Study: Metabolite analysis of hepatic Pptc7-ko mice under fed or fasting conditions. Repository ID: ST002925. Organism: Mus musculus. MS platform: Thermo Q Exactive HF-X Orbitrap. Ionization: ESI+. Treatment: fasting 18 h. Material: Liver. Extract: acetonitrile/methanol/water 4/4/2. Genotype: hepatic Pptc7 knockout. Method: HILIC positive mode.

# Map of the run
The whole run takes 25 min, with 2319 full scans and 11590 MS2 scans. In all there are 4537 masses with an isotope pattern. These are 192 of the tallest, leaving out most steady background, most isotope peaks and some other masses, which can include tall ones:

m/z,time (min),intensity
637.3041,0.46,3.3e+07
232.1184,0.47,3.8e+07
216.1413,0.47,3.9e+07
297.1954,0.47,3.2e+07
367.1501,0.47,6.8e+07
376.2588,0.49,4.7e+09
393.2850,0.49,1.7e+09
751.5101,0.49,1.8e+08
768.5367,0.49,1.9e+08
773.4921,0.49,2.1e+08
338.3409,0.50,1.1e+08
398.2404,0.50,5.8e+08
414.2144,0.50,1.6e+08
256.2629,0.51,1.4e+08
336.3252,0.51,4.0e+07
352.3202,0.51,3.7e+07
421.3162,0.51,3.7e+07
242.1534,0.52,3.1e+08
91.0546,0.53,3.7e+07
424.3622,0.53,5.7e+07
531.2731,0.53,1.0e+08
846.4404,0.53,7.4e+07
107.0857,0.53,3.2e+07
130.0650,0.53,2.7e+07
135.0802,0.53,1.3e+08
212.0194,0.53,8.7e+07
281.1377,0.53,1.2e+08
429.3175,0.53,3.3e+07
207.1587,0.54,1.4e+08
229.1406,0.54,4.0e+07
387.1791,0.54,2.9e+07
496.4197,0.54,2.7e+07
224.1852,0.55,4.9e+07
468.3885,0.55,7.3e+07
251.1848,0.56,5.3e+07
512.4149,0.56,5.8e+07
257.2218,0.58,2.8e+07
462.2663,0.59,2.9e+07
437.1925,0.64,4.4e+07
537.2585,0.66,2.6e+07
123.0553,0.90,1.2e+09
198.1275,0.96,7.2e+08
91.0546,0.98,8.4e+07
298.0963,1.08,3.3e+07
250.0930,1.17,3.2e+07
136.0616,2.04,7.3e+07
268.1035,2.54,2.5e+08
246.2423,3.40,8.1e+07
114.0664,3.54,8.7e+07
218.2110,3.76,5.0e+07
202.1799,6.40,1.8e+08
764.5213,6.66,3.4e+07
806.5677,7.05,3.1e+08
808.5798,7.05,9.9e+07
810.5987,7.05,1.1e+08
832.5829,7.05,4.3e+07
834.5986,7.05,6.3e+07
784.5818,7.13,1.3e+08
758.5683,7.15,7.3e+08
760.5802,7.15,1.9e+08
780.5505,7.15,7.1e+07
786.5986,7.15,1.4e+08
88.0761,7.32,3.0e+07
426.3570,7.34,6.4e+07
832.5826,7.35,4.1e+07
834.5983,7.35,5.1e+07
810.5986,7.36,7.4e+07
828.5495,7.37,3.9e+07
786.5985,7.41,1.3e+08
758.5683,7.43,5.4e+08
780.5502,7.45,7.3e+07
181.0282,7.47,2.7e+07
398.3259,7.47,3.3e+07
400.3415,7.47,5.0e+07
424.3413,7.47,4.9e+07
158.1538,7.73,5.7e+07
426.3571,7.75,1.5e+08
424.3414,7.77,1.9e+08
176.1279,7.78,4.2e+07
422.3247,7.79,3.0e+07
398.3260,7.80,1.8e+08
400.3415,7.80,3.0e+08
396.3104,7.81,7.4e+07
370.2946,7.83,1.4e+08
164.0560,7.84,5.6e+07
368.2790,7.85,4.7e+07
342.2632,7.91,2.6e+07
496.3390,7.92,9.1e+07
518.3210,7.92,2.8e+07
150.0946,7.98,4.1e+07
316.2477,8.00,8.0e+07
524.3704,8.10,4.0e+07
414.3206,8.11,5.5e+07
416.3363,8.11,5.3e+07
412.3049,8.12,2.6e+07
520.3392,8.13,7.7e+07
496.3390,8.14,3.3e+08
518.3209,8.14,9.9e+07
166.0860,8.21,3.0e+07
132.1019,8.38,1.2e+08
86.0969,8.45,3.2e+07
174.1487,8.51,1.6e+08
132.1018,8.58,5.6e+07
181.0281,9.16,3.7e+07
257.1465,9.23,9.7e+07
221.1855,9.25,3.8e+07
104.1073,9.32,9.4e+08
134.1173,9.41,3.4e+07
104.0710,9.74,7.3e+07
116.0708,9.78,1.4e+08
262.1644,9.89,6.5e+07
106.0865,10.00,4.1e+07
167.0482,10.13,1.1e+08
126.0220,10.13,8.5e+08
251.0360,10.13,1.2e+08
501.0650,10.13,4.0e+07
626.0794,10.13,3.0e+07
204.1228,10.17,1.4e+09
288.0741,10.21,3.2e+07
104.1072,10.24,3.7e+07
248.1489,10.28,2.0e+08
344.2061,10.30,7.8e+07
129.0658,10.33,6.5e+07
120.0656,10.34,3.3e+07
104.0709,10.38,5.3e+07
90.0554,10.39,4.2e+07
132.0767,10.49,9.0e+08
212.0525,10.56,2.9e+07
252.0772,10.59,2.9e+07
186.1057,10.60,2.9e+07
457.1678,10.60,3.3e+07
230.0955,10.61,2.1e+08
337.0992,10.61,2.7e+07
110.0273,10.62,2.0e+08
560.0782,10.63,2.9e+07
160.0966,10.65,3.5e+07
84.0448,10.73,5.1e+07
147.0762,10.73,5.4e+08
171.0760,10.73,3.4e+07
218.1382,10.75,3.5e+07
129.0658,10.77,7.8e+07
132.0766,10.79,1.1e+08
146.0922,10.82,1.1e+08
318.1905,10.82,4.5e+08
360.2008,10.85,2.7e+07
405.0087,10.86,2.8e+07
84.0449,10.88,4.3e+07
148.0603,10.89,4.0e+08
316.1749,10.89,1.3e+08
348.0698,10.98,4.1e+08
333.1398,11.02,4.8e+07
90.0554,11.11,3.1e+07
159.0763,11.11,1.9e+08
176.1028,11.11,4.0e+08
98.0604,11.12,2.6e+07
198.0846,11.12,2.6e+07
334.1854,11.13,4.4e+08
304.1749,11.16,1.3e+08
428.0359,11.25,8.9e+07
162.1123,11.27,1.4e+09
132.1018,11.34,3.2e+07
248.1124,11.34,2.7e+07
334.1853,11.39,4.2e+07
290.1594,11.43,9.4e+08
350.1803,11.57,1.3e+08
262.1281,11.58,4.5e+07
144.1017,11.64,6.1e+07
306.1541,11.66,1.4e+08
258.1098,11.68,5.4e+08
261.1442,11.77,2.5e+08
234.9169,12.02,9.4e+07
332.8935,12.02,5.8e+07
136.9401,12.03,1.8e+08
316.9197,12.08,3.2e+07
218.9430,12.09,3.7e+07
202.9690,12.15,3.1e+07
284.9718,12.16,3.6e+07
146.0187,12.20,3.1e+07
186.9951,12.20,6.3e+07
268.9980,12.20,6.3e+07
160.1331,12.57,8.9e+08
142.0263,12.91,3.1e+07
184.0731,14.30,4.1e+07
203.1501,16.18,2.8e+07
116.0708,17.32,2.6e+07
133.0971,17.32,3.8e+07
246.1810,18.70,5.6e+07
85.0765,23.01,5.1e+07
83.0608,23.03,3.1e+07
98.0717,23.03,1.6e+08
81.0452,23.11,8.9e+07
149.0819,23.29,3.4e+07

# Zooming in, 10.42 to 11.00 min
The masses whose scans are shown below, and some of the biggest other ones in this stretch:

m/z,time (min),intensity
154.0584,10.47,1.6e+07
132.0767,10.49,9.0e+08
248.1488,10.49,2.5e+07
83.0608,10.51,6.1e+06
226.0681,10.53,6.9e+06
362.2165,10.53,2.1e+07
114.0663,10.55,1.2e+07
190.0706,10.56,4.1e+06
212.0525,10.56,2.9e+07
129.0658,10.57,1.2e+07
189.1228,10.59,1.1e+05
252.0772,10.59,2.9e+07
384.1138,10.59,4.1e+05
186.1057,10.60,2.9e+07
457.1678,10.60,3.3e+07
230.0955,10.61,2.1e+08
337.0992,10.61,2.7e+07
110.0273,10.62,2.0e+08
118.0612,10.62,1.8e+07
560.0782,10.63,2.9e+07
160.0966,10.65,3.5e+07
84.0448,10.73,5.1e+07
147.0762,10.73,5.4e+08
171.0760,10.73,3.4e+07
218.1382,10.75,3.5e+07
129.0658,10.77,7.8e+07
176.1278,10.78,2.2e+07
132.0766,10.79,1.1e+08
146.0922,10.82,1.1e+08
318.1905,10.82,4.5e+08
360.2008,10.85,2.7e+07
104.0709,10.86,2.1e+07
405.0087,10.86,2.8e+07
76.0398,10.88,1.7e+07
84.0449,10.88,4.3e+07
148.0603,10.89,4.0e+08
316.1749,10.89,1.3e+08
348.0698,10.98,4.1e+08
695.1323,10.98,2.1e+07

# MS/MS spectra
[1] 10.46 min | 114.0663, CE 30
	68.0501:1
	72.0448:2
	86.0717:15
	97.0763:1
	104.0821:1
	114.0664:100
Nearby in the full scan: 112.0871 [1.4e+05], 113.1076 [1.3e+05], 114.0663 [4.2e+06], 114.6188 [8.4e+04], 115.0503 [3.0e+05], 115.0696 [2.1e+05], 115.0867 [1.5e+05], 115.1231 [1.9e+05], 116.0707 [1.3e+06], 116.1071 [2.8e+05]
Likely Creatinine, CN1CC(=O)NC1=N or a close isomer (C4H7N3O, [M+H]+).
Possible structures (probability):
Creatinine, CN1CC(=O)NC1=N as [M+H]+ 0.36
Creatine, CN(CC(=O)O)C(=N)N as [M+H-H2O]+ 0.05
none of these 0.59
Fragment ions:
114.0664 precursor
86.0717 C3H8N3+ (loss of CO)
72.0448 C3H6NO+ (loss of CH2N2)

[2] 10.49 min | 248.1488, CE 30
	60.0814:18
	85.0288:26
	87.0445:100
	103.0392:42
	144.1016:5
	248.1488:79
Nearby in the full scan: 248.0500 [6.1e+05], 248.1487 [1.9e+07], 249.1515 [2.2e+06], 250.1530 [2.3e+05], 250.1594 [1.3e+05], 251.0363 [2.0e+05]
Tentatively the lipid CAR 4:0;O (C11H21NO5, [M+H]+).
Fragment ions:
248.1488 precursor
144.1016 C7H14NO2+
103.0392 C4H7O3+
87.0445 C4H7O2+
85.0288 C4H5O2+
60.0814 C3H10N+

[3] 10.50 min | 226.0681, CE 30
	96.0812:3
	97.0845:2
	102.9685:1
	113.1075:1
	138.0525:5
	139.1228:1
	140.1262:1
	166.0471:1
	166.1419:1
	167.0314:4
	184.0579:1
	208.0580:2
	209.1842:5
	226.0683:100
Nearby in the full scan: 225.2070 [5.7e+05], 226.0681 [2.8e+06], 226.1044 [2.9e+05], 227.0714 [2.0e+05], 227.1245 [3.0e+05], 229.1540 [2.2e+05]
Ion C8H13NNaO5+, likely [M+Na]+ of C8H13NO5; structure open. Class: Carboxylic acids and derivatives.
Fragment ions:
226.0683 precursor
208.0580 C8H11NNaO4+ (loss of H2O)
184.0579 C6H11NNaO4+ (loss of C2H2O)
167.0314 C6H8NaO4+ (loss of C2H5NO)
166.0471 C6H9NNaO3+ (loss of C2H4O2)
138.0525 C5H9NNaO2+ (loss of C3H4O3)
96.0812 C6H10N+

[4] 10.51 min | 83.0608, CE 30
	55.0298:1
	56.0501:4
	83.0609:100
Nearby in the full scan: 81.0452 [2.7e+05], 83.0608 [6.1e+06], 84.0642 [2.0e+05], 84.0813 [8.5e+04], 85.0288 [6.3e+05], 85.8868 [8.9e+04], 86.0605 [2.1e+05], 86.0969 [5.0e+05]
Best ion formula, uncertain: C4H7N2+. Class: Azoles.
Possible structures for C4H6N2 [M+H]+ (probability):
Fomepizole, Cc1cn[nH]c1 0.32
4-methylimidazole, Cc1cnc[nH]1 0.12
1-Methylimidazole, Cn1ccnc1 0.04
2-Methylimidazole, Cc1ncc[nH]1 0.04
none of these 0.48
Fragment ions:
83.0609 precursor
56.0501 C3H6N+ (loss of HCN)
55.0298 C2H3N2+ (loss of C2H4)

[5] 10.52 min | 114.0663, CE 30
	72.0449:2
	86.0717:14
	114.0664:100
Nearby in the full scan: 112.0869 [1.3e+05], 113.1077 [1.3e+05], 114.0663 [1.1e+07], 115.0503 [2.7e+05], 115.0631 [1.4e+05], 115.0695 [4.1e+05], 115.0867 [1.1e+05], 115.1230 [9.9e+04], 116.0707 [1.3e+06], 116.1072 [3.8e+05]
Tentatively Creatinine, CN1CC(=O)NC1=N or a related isomer (C4H7N3O, [M+H]+).
Possible structures for C4H7N3O [M+H]+ (probability):
Creatinine, CN1CC(=O)NC1=N 0.34
none of these 0.66
Fragment ions:
114.0664 precursor
86.0717 C3H8N3+ (loss of CO)
72.0449 C3H6NO+ (loss of CH2N2)

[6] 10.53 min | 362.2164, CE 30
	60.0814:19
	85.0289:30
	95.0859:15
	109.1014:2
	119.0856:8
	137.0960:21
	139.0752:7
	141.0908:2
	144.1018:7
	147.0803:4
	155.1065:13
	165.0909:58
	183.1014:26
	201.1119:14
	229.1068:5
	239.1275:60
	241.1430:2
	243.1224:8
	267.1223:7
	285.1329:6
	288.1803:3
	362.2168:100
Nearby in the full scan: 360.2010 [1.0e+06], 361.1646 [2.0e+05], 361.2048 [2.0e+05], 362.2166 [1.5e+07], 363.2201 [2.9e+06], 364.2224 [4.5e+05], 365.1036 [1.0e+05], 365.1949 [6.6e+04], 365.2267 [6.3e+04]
Composition C17H32NO7+; not identified further. Class: Fatty Acyls.
Fragment ions:
362.2168 precursor
288.1803 C14H26NO5+ (loss of C3H6O2)
285.1329 C14H21O6+
267.1223 C14H19O5+
243.1224 C12H19O5+
241.1430 C13H21O4+
229.1068 C11H17O5+
201.1119 C10H17O4+
183.1014 C10H15O3+
165.0909 C10H13O2+
155.1065 C9H15O2+
147.0803 C10H11O+
144.1018 C7H14NO2+
139.0752 C8H11O2+
137.0960 C9H13O+
119.0856 C9H11+
95.0859 C7H11+
85.0289 C4H5O2+
60.0814 C3H10N+

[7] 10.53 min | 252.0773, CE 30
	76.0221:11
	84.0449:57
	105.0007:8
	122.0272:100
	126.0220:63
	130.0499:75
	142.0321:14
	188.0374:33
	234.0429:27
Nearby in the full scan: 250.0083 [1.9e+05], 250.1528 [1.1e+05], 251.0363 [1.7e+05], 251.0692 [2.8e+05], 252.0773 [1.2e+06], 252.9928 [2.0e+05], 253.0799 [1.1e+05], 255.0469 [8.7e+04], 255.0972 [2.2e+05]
Likely Ergothioneine, C[N+](C)(C)C(Cc1cnc([S-])[nH]1)C(=O)O (C9H15N3O2S, [M+Na]+). Class: Carboxylic acids and derivatives. Another ion of the same compound would help confirm this.
Fragment ions:
142.0321 C6H8NOS+
130.0499 C6H7N2Na+•
122.0272 C3H8NO2S+
105.0007 C3H5O2S+
84.0449 C4H6NO+
76.0221 C2H6NS+

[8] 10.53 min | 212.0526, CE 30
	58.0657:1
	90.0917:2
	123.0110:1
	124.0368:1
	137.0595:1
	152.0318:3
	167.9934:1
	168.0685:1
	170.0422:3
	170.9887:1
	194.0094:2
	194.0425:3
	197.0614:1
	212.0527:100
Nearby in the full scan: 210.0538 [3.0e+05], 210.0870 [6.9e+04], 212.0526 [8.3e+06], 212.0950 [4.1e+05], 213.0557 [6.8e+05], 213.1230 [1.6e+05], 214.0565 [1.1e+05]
[M+Na]+ of C7H11NO5; best candidate, uncertain: N-acetyl-dl-glutamic acid, CC(=O)NC(CCC(=O)O)C(=O)O. Class: Carboxylic acids and derivatives.
Possible structures for C7H11NO5 [M+Na]+ (probability):
N-acetyl-dl-glutamic acid, CC(=O)NC(CCC(=O)O)C(=O)O 0.59
CC(=O)NC1C(CO)OC(=O)C1O 0.03
none of these 0.38
Fragment ions:
212.0527 precursor
194.0425 C7H9NNaO4+ (loss of H2O)
170.0422 C5H9NNaO4+ (loss of C2H2O)
152.0318 C5H7NNaO3+ (loss of C2H4O2)
124.0368 C4H7NNaO2+ (loss of C3H4O3)
58.0657 C3H8N+

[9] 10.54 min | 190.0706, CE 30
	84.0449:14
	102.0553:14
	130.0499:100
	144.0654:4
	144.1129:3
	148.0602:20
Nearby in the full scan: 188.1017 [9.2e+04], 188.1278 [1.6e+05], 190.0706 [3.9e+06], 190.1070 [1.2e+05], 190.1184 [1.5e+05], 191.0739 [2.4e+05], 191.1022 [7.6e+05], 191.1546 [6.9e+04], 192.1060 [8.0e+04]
Appears at about the same time as scan 8, and together they fit one molecule, C7H11NO5, as [M+Na]+ there and [M+H]+ here. [M+H]+, C7H11NO5, OC(=O)CCC(N=C(C)O)C(=O)O, N-acetyl-dl-glutamic acid [level 2]. Compound class: Organic acids and derivatives / Carboxylic acids and derivatives.
Fragment ions:
148.0602 C5H10NO4+ (loss of C2H2O)
144.0654 C6H10NO3+ (loss of CH2O2)
130.0499 C5H8NO3+ (loss of C2H4O2)
102.0553 C4H8NO2+ (loss of C3H4O3)
84.0449 C4H6NO+

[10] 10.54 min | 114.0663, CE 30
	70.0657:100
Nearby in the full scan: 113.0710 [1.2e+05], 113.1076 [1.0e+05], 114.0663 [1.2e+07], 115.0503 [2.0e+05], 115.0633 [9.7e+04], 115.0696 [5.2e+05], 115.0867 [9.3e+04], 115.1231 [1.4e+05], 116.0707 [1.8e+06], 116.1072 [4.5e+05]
Ion C4H8N3O+, likely [M+H]+ of C4H7N3O; structure open.

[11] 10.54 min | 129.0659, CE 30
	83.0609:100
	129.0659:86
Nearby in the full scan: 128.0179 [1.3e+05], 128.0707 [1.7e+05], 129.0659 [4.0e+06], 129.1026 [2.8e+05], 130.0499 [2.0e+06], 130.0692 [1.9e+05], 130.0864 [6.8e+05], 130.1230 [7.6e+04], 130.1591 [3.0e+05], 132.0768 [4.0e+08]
Ion C5H9N2O2+, likely [M+H]+ of C5H8N2O2; structure open. Class: Carboxylic acids and derivatives.
Possible structures for C5H8N2O2 [M+H]+ (probability):
1,2,5,6-tetrahydropyrimidine-6-carboxylic acid, O=C(O)C1CC=NCN1 0.06
2-methyl-4,5-dihydro-1H-imidazole-5-carboxylic acid, CC1=NCC(C(=O)O)N1 0.06
none of these 0.88
Fragment ions:
129.0659 precursor
83.0609 C4H7N2+ (loss of CH2O2)

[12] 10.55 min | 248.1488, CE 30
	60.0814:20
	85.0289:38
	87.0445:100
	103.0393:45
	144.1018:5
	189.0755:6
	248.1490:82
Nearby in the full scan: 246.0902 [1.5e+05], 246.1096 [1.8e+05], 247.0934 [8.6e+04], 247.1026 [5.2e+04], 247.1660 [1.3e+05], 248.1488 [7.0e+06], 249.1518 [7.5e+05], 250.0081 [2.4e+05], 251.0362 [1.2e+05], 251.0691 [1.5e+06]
Tentatively the lipid CAR 4:0;O (C11H21NO5, [M+H]+).
Fragment ions:
248.1490 precursor
189.0755 C8H13O5+ (loss of C3H9N)
144.1018 C7H14NO2+
103.0393 C4H7O3+
87.0445 C4H7O2+
85.0289 C4H5O2+
60.0814 C3H10N+

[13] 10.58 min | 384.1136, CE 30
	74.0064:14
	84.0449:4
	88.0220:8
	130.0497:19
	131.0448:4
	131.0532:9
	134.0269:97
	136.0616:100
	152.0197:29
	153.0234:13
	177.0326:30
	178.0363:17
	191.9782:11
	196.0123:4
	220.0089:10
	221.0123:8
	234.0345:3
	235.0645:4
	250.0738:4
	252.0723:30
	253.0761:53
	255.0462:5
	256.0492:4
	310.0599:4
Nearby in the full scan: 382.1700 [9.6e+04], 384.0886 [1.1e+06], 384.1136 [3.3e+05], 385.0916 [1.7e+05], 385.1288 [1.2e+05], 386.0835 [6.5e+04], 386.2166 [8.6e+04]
Neutral losses: C5H8O4 to 252.0723. Small ions: 136.0616 C5H6N5+, 130.0497 C5H8NO3+. No formula scored well. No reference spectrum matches. The spectrum may be mixed.

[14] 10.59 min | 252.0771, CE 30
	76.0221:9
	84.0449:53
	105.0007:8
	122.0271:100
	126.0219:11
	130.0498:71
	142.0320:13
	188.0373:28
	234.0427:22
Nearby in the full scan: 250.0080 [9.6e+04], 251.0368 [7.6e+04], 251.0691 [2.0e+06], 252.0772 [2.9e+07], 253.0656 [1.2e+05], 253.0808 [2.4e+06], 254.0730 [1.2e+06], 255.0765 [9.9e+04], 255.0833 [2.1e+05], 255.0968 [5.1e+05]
Likely Ergothioneine, C[N+](C)(C)C(Cc1cnc([S-])[nH]1)C(=O)O (C9H15N3O2S, [M+Na]+). Class: Carboxylic acids and derivatives. Another ion of the same compound would help confirm this.
Fragment ions:
142.0320 C6H8NOS+
130.0498 C6H7N2Na+•
122.0271 C3H8NO2S+
105.0007 C3H5O2S+
84.0449 C4H6NO+
76.0221 C2H6NS+

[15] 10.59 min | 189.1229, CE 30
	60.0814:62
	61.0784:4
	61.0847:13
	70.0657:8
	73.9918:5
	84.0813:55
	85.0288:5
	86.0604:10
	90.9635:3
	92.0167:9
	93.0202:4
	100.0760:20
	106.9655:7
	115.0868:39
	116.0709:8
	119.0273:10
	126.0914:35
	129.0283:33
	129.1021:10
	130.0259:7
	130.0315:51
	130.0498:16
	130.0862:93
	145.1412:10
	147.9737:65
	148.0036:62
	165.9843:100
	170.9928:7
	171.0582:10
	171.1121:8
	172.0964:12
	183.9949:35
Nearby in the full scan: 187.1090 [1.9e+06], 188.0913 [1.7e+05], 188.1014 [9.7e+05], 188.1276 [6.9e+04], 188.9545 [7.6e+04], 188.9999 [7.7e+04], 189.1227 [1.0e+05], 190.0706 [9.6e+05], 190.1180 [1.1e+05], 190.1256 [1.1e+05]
Neutral losses: C5H7NO3 to 60.0814. Small ions: 130.0862 C6H12NO2+, 130.0498 C5H8NO3+, 129.1021 C6H13N2O+, 126.0914 C7H12NO+, 116.0709 C5H10NO2+, 115.0868 C5H11N2O+, 100.0760 C5H10NO+, 86.0604 C4H8NO+, 85.0288 C4H5O2+, 84.0813 C5H10N+. No formula scored well. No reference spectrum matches. The spectrum may be mixed.

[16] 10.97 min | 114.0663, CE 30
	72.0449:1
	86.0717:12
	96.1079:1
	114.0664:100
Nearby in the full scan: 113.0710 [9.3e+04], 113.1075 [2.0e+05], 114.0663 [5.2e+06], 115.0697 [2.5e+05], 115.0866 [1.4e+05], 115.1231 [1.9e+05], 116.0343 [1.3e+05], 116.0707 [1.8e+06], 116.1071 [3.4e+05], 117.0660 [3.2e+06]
Composition C4H8N3O+; not identified further.
Possible structures for C4H7N3O [M+H]+ (probability):
Creatinine, CN1CC(=O)NC1=N 0.27
none of these 0.73
Fragment ions:
114.0664 precursor
86.0717 C3H8N3+ (loss of CO)
72.0449 C3H6NO+ (loss of CH2N2)

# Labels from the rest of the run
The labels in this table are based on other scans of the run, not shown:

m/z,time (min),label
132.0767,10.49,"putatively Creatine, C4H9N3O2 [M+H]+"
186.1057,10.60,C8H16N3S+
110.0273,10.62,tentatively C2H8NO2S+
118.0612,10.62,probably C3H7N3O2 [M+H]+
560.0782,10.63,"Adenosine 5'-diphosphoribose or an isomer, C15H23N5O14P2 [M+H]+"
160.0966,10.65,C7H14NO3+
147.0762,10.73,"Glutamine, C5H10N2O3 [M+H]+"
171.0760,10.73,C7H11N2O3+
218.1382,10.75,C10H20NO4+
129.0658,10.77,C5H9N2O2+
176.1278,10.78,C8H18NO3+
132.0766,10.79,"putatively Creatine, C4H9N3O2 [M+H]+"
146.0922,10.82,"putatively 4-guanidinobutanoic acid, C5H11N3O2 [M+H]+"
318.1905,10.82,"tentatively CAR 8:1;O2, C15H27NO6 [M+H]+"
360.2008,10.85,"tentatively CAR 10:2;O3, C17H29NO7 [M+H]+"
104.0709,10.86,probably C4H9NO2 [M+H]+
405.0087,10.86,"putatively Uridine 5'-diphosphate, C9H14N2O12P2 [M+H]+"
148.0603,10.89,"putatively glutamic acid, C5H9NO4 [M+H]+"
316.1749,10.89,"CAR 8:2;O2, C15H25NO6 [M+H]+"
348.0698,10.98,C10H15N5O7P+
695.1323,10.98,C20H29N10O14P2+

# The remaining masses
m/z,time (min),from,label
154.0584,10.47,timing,probably [M+Na]+ of the molecule that gives 132.0767 (putatively Creatine)
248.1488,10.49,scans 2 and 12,"tentatively CAR 4:0;O, C11H21NO5 [M+H]+"
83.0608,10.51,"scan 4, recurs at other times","tentatively C4H7N2+ (perhaps background, or a peak's tail)"
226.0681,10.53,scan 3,probably C8H13NO5 [M+Na]+
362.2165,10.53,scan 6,C17H32NO7+
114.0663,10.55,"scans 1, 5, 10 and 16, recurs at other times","likely Creatinine or an isomer, C4H7N3O [M+H]+ (perhaps background, or a peak's tail)"
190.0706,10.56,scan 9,"putatively N-acetyl-dl-glutamic acid, C7H11NO5 [M+H]+"
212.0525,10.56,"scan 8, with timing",probably [M+Na]+ of the molecule that gives 190.0706 (putatively N-acetyl-dl-glutamic acid)
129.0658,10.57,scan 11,probably C5H8N2O2 [M+H]+
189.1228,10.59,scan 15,unassigned
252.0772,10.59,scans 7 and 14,"likely Ergothioneine, C9H15N3O2S [M+Na]+"
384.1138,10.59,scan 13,unassigned
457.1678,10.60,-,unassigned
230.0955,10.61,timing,probably [M+H]+ of the molecule that gives 252.0772 (likely Ergothioneine)
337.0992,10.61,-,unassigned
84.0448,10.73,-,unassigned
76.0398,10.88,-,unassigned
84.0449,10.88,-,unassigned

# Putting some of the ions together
- At 10.49 min, 2 masses probably come from one molecule, putatively Creatine (C4H9N3O2): 132.0767 [M+H]+ and 154.0584 [M+Na]+.
- At 10.56 min, 2 masses probably come from one molecule, putatively N-acetyl-dl-glutamic acid (C7H11NO5): 190.0706 [M+H]+ and 212.0525 [M+Na]+.
- At 10.59 min, 2 masses probably come from one molecule, likely Ergothioneine (C9H15N3O2S): 252.0772 [M+Na]+ and 230.0955 [M+H]+.